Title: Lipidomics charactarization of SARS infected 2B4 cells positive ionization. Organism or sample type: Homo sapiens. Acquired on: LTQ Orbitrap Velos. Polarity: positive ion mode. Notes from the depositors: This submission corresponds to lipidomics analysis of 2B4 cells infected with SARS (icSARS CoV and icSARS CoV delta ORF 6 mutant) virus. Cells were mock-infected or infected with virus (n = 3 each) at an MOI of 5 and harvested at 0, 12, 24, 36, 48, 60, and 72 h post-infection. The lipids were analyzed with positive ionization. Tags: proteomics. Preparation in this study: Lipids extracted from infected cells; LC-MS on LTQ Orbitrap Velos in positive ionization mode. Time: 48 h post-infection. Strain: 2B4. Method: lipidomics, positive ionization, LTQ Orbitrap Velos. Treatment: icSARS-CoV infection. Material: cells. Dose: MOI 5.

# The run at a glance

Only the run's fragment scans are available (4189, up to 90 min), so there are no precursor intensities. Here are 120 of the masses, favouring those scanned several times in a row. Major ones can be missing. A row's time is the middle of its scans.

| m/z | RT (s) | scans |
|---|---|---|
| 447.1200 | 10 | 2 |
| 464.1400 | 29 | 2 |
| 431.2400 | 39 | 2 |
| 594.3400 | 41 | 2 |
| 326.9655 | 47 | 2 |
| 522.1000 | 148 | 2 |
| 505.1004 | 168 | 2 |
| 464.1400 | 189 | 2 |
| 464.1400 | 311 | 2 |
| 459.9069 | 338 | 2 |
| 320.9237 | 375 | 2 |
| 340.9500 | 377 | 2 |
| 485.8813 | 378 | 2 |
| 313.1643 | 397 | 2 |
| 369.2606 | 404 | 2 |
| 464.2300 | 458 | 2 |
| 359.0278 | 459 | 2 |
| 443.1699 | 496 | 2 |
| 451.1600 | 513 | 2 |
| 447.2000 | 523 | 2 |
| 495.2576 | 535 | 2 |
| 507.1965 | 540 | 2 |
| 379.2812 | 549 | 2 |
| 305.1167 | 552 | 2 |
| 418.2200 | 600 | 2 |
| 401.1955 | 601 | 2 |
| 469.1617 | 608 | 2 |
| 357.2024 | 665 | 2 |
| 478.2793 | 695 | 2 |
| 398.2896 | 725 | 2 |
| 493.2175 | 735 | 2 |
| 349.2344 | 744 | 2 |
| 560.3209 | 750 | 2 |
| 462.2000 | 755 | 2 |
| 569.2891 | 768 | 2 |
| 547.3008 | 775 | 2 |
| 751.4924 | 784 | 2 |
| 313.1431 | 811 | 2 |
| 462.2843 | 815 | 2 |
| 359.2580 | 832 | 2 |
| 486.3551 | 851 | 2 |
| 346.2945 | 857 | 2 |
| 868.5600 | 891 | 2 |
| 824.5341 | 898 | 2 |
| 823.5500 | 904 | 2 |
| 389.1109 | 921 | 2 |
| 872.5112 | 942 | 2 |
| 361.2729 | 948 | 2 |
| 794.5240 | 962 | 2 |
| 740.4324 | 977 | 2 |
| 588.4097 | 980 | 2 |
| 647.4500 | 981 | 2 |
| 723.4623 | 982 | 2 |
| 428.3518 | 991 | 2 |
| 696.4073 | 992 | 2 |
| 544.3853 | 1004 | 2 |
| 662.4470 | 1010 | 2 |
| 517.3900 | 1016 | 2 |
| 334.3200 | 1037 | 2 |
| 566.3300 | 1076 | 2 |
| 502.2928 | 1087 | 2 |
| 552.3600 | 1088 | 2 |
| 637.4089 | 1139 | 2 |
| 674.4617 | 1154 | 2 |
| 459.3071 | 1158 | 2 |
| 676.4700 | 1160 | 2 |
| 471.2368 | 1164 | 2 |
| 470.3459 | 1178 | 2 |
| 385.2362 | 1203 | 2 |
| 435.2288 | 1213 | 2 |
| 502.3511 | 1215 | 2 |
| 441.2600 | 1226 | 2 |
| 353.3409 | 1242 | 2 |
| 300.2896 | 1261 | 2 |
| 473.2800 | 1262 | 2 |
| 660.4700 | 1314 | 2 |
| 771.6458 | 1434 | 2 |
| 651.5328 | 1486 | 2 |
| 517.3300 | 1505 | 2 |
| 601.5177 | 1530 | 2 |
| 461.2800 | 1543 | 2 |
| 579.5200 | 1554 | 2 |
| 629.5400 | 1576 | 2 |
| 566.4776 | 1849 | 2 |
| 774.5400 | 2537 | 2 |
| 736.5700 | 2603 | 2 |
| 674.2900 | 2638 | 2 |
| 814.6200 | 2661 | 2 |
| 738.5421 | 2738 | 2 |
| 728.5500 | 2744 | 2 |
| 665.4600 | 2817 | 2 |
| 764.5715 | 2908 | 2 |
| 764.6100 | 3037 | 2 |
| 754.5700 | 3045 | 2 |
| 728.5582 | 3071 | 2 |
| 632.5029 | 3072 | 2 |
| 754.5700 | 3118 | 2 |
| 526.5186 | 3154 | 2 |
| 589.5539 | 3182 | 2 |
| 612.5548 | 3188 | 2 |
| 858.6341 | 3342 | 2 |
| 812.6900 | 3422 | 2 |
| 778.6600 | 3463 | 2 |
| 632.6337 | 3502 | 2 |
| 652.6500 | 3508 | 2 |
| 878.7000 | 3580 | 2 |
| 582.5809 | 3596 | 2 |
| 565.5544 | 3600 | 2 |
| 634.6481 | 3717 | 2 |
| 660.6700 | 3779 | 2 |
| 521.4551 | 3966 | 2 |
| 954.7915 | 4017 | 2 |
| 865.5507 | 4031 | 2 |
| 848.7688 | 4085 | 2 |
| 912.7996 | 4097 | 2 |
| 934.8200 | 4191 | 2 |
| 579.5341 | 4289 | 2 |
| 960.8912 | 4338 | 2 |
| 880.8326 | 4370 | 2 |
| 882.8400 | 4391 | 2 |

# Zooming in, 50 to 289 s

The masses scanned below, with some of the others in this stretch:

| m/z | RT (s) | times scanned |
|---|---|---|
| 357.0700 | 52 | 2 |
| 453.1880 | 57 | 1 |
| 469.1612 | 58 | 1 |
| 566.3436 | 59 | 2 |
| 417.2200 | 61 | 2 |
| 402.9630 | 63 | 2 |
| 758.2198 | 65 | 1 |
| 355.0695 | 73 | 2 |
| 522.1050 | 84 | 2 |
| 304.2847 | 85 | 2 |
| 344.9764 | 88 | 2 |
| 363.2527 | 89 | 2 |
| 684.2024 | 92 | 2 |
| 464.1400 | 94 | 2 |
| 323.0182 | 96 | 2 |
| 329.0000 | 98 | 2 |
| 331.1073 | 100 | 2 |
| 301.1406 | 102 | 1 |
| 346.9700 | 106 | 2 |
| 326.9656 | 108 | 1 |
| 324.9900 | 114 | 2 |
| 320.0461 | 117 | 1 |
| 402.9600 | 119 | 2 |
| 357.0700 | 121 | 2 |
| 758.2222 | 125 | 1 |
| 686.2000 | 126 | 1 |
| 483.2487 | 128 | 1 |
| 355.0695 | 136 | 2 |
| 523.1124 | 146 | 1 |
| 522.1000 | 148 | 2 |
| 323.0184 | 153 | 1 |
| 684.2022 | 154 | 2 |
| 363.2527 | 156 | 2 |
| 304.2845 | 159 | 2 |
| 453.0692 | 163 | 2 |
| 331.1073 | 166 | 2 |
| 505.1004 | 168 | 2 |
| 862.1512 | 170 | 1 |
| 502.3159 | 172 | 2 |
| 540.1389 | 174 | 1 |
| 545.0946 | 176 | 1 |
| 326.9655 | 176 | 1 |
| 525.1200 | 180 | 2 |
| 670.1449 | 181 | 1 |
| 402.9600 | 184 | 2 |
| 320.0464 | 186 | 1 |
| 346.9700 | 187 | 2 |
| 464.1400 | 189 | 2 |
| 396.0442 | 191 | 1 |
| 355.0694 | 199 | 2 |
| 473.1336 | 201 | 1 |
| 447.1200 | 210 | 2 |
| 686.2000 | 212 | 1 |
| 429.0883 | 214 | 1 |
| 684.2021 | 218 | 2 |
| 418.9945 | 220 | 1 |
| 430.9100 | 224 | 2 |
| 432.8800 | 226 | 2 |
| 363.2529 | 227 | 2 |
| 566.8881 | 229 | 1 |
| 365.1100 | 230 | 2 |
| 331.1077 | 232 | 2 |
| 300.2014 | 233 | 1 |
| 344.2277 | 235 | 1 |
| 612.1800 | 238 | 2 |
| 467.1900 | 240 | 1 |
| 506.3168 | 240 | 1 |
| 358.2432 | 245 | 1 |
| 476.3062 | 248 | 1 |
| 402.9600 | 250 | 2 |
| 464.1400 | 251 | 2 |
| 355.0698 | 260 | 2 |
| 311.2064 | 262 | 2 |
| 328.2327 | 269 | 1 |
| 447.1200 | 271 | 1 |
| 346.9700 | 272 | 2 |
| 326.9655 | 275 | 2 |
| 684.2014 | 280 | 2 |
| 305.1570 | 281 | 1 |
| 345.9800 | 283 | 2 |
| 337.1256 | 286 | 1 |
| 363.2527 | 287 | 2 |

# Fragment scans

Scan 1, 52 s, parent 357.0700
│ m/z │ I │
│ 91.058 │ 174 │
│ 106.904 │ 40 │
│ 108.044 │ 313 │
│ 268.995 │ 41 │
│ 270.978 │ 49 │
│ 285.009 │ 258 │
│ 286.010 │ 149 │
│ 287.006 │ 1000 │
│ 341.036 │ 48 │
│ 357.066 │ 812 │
Tentative formulas, best first: C18H14FN2O3S+ 0.12.

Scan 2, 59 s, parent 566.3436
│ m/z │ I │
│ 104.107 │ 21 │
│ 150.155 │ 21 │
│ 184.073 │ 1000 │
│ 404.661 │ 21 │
Tentative composition C27H53NO9P+.
Peak formulas, by exact mass: 184.073: C5H15NO4P+

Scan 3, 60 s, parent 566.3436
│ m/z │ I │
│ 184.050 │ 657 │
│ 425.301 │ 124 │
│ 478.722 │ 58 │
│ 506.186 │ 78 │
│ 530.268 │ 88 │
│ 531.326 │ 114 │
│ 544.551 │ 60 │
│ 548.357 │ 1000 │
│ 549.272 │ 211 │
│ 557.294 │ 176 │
Tentative composition C27H53NO9P+. A better scan would help confirm this.

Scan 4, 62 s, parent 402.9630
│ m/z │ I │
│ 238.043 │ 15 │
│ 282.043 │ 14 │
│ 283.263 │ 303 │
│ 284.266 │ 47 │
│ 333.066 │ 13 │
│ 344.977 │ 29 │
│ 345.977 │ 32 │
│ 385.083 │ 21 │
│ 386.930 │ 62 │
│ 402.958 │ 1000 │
Reads as inorganic or metal-containing ion. A better scan would help confirm this.

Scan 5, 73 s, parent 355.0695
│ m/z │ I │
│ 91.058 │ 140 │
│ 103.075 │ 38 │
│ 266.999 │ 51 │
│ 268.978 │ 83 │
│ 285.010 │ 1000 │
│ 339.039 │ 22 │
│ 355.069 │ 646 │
Reads as siloxane background ion.

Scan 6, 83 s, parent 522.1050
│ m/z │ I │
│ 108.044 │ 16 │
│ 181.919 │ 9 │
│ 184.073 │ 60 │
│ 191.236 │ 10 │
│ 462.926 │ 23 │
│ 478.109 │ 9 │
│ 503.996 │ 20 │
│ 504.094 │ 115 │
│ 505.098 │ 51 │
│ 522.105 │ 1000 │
Tentative formulas, best first: C26H20NO11+ 0.47. Neutral losses: H2O to 504.094.

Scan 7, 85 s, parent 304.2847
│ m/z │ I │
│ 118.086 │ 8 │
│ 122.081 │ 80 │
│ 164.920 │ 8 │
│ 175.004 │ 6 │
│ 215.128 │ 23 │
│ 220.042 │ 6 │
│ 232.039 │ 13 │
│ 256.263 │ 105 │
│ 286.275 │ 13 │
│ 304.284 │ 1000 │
Tentatively N,N-bis(2-hydroxyethyl)tridecan-1-amine oxide, CCCCCCCCCCCCC[N+]([O-])(CCO)CCO or a related isomer (C17H37NO3, [M+H]+).
Peak formulas, by exact mass: 118.086: C5H12NO2+ | 122.081: C4H12NO3+ | 256.263: C16H34NO+ (CH4O2 lost) | 286.275: C17H36NO2+ (H2O lost) | 304.284: C17H38NO3+ (precursor)

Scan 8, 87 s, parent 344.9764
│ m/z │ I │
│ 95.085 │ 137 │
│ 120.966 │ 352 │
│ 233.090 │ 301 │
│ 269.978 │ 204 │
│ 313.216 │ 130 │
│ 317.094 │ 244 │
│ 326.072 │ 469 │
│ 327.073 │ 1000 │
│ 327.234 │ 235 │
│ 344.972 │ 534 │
By mass alone: 95.085 C7H11+.

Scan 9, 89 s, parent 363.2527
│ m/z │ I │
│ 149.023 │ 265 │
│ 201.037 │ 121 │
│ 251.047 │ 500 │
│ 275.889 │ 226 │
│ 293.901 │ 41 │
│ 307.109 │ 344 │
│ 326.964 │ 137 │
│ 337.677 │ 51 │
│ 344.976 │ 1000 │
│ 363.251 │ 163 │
Tentative composition C22H35O4+. Some main peaks are unassigned, so the spectrum may be mixed.

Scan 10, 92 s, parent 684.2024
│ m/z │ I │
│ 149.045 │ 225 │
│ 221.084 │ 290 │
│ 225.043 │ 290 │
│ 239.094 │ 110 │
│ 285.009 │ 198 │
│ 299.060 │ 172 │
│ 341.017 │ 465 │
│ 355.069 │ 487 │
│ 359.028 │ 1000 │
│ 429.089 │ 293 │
Reads as siloxane background ion.

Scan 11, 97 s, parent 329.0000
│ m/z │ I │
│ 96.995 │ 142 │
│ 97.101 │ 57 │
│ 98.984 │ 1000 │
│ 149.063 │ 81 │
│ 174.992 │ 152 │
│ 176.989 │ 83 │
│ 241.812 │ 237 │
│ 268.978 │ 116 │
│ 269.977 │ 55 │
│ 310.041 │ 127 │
Tentative composition C10H14KN2O4S2+.
Peak formulas, by exact mass: 96.995: CH5O3S+ | 97.101: C7H13+ | 98.984: C2H4KO2+ | 149.063: C6H13O2S+ | 176.989: C6H6KN2S+
Possible structures for C10H14N2O4S2 [M+K]+ (probability): sultiame, NS(=O)(=O)c1ccc(N2CCCCS2(=O)=O)cc1, p=0.42 | something else, p=0.58

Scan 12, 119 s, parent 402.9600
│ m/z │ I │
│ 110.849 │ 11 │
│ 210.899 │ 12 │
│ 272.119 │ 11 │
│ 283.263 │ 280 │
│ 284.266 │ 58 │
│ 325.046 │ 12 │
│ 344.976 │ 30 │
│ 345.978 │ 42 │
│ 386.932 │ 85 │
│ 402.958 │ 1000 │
Reads as inorganic or metal-containing ion. A better scan would help confirm this.

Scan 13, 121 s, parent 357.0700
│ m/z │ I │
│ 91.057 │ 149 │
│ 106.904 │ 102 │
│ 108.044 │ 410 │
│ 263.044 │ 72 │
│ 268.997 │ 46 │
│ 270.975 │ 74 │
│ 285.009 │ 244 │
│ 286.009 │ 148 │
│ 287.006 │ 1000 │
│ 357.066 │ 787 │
Tentative formulas, best first: C18H14FN2O3S+ 0.21.

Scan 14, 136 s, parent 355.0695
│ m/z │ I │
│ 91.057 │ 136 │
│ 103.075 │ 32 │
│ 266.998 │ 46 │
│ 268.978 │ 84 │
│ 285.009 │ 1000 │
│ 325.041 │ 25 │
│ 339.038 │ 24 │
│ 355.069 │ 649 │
Reads as siloxane background ion.

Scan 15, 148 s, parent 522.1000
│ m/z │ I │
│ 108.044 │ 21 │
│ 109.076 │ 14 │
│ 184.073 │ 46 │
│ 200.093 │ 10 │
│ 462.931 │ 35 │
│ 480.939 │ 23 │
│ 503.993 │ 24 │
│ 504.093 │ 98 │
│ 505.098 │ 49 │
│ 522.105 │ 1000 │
By mass alone: 109.076 C6H9N2+, 108.044 C6H6NO+.

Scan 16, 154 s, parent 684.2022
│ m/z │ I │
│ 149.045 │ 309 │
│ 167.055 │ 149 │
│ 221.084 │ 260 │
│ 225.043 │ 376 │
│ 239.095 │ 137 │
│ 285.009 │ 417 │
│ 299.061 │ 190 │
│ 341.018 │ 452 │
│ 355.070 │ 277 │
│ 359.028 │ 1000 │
Reads as siloxane background ion.

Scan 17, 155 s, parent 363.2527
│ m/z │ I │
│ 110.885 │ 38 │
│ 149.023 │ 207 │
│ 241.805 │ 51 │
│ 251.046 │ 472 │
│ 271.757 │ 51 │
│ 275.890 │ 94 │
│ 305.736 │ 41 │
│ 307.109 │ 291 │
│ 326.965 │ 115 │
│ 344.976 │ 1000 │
Tentative composition C22H35O4+. Some main peaks are unassigned, so the spectrum may be mixed.

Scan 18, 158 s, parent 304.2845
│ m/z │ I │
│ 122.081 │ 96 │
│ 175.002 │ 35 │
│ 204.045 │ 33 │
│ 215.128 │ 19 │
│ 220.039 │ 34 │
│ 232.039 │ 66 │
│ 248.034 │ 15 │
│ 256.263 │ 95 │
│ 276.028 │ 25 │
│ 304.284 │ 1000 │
Tentatively N,N-bis(2-hydroxyethyl)tridecan-1-amine oxide, CCCCCCCCCCCCC[N+]([O-])(CCO)CCO or a related isomer (C17H37NO3, [M+H]+).

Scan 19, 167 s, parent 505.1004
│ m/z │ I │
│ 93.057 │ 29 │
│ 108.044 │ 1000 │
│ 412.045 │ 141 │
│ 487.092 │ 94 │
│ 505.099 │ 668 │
Tentative formulas, best first: C27H18N2NaO7+ 0.22. By mass alone: 108.044 C6H6NO+.

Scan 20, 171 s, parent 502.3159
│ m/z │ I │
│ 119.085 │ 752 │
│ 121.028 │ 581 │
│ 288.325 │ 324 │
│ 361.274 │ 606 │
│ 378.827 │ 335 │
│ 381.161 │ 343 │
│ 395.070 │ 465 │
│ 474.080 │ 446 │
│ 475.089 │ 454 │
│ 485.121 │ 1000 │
Tentative composition C29H44NO6+. A better scan would help confirm this.

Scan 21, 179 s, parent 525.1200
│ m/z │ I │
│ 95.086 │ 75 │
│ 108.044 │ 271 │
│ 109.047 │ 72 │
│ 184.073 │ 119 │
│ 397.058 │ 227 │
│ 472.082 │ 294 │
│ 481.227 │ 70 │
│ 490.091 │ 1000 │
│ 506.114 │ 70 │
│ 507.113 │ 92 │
Tentative formulas, best first: C25H19F2N4O7+ 0.28; C22H20F3N4O8+ 0.20. By mass alone: 95.086 C7H11+.

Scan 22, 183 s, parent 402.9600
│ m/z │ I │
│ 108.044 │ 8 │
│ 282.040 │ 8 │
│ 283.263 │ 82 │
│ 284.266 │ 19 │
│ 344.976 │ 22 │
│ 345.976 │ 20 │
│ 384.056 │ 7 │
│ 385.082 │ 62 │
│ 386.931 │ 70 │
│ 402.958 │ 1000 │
Reads as inorganic or metal-containing ion. A better scan would help confirm this.

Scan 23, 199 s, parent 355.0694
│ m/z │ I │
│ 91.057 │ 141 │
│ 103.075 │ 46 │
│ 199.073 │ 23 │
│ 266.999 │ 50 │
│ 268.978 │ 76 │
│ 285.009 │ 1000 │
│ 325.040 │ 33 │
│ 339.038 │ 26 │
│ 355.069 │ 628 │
Reads as siloxane background ion.

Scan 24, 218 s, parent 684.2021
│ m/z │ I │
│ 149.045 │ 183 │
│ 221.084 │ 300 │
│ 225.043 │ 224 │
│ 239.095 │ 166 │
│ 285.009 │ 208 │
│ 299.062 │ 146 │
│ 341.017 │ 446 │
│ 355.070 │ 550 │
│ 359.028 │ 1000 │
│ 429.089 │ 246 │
Reads as siloxane background ion.

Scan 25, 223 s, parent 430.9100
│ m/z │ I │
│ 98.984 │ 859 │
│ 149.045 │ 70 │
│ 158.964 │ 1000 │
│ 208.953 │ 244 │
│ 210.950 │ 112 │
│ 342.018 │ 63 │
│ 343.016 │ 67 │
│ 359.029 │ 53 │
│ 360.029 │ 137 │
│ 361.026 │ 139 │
Reads as salt cluster ion.

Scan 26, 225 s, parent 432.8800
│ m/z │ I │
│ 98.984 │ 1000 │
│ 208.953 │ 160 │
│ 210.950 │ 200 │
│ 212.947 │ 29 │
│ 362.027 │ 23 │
Reads as inorganic or metal-containing ion.

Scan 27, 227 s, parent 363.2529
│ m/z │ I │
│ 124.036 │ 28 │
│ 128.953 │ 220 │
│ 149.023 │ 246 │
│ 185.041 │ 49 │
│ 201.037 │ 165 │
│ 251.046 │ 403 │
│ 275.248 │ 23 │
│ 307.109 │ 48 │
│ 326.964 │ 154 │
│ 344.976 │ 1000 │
Tentative composition C22H35O4+. Some main peaks are unassigned, so the spectrum may be mixed.

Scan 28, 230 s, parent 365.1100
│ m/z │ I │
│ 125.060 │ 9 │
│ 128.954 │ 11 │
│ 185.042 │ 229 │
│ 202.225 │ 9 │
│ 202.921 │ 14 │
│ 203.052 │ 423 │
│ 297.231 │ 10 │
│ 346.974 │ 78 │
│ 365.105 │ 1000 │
Tentative formulas, best first: C16H21N4O2S2+ 0.13.

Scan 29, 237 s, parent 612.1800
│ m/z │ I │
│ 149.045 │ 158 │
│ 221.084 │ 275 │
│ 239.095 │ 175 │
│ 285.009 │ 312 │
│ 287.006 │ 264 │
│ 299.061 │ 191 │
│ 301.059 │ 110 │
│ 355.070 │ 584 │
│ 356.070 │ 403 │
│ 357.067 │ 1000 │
Reads as siloxane background ion. A better scan would help confirm this.

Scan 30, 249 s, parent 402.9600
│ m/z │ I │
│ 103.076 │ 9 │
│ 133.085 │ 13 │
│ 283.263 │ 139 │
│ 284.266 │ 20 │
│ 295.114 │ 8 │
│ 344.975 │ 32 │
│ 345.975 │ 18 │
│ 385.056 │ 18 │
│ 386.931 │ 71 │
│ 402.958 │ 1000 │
Reads as inorganic or metal-containing ion. A better scan would help confirm this.

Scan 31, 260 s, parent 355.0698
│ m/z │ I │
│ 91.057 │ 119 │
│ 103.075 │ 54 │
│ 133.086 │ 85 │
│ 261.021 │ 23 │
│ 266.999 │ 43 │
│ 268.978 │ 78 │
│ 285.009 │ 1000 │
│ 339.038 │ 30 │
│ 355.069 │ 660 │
Reads as siloxane background ion.

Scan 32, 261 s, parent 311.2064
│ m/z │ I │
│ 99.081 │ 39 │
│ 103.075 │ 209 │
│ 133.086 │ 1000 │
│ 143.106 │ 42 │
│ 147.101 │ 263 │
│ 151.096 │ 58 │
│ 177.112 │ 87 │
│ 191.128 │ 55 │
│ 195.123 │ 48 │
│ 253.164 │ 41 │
C14H31O7+; most likely C14H30O7 as [M+H]+. No structure assigned.
Peak formulas, by exact mass: 103.075: C5H11O2+ | 133.086: C6H13O3+ | 143.106: C8H15O2+ | 147.101: C7H15O3+ | 151.096: C6H15O4+ | 177.112: C8H17O4+ | 191.128: C9H19O4+ | 195.123: C8H19O5+ | 253.164: C11H25O6+ (C3H6O lost)
Possible structures for C14H30O7 [M+H]+ (probability): COCCOCCOCCOCCOCCOCCOC, p=0.24 | OCCCOCCOCCOCCOCCOCCCO, p=0.06 | CC(O)COC(C)COCCOCCOCCOCCO (in silico), p=0.03 | CC(O)COCCOCCOCCOCCOCC(C)O (in silico), p=0.03 | something else, p=0.64

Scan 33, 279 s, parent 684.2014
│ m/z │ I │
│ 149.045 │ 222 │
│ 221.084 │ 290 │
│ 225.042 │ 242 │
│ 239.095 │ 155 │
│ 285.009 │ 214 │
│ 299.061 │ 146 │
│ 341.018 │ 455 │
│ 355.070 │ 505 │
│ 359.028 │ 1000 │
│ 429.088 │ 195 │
Reads as siloxane background ion.

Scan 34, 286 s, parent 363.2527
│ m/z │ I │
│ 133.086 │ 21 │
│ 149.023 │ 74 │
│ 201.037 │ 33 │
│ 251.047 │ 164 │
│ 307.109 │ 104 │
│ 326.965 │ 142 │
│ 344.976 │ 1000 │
Tentative composition C22H35O4+. Some main peaks are unassigned, so the spectrum may be mixed.

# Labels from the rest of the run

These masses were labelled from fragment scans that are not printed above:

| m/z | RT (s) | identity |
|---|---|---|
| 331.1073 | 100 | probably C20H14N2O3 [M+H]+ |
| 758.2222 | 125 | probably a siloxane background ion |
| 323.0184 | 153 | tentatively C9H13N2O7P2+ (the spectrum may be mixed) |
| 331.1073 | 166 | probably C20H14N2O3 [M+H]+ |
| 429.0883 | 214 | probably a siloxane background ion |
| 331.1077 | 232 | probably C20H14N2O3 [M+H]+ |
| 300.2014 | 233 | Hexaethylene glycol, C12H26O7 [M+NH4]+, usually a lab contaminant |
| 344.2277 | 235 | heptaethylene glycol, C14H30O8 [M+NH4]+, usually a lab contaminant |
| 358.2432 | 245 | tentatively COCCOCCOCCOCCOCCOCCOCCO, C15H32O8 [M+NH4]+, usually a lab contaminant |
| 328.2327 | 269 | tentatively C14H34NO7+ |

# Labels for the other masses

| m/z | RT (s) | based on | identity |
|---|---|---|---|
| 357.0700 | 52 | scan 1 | not assigned |
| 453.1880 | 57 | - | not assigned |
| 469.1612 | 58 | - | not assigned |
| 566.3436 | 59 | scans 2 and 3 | tentatively C27H53NO9P+ |
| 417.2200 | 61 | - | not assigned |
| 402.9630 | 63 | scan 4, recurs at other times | probably an inorganic or metal-containing ion (perhaps background, or a peak's tail) |
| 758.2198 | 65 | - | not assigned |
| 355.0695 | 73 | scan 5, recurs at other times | probably a siloxane background ion (perhaps background, or a peak's tail) |
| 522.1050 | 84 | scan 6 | not assigned |
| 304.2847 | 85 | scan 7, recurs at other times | tentatively N,N-bis(2-hydroxyethyl)tridecan-1-amine oxide or an isomer, C17H37NO3 [M+H]+, usually a lab contaminant (perhaps background, or a peak's tail) |
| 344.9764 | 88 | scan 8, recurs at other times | not assigned (perhaps background, or a peak's tail) |
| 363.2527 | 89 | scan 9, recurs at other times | tentatively C22H35O4+ (the spectrum may be mixed) (perhaps background, or a peak's tail) |
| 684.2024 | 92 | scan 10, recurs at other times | probably a siloxane background ion (perhaps background, or a peak's tail) |
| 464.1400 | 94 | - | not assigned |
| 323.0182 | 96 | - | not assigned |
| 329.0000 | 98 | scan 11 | tentatively C10H14KN2O4S2+ |
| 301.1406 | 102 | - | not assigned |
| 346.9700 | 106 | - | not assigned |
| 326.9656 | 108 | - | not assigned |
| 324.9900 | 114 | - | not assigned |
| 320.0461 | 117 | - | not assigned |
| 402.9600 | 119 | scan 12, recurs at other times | probably an inorganic or metal-containing ion (perhaps background, or a peak's tail) |
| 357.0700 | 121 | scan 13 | not assigned |
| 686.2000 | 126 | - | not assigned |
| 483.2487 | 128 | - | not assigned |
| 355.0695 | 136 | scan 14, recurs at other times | probably a siloxane background ion (perhaps background, or a peak's tail) |
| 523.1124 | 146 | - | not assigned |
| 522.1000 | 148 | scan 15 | not assigned |
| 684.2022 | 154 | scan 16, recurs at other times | probably a siloxane background ion (perhaps background, or a peak's tail) |
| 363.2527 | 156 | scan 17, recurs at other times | tentatively C22H35O4+ (the spectrum may be mixed) (perhaps background, or a peak's tail) |
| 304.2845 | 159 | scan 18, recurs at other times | tentatively N,N-bis(2-hydroxyethyl)tridecan-1-amine oxide or an isomer, C17H37NO3 [M+H]+, usually a lab contaminant (perhaps background, or a peak's tail) |
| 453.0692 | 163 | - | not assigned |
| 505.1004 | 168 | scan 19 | not assigned |
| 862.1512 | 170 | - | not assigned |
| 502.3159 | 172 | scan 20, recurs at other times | tentatively C29H44NO6+ (perhaps background, or a peak's tail) |
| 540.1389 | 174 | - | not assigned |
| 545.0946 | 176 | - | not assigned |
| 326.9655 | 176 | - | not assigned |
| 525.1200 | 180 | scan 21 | not assigned |
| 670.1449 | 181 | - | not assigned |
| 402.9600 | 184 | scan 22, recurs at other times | probably an inorganic or metal-containing ion (perhaps background, or a peak's tail) |
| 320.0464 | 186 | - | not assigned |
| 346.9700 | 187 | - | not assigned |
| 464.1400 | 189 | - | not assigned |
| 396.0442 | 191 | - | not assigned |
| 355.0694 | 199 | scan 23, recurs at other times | probably a siloxane background ion (perhaps background, or a peak's tail) |
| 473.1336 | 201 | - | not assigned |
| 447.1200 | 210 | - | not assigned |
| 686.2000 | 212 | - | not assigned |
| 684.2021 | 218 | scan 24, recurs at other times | probably a siloxane background ion (perhaps background, or a peak's tail) |
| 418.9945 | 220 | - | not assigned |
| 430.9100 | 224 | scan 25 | probably a salt cluster ion |
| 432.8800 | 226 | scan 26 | probably an inorganic or metal-containing ion |
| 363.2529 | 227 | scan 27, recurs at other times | tentatively C22H35O4+ (the spectrum may be mixed) (perhaps background, or a peak's tail) |
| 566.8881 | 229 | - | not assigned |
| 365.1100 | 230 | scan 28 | not assigned |
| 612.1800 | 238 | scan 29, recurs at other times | probably a siloxane background ion (perhaps background, or a peak's tail) |
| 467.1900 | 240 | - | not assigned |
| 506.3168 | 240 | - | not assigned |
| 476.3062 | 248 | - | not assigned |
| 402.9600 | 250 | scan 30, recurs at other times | probably an inorganic or metal-containing ion (perhaps background, or a peak's tail) |
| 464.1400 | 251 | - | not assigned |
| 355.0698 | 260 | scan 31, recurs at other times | probably a siloxane background ion (perhaps background, or a peak's tail) |
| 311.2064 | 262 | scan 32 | probably C14H30O7 [M+H]+ |
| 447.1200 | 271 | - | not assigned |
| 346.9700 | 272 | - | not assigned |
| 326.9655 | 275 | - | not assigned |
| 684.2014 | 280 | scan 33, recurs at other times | probably a siloxane background ion (perhaps background, or a peak's tail) |
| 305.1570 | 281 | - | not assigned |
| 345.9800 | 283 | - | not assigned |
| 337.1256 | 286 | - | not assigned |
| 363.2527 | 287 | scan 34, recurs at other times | tentatively C22H35O4+ (the spectrum may be mixed) (perhaps background, or a peak's tail) |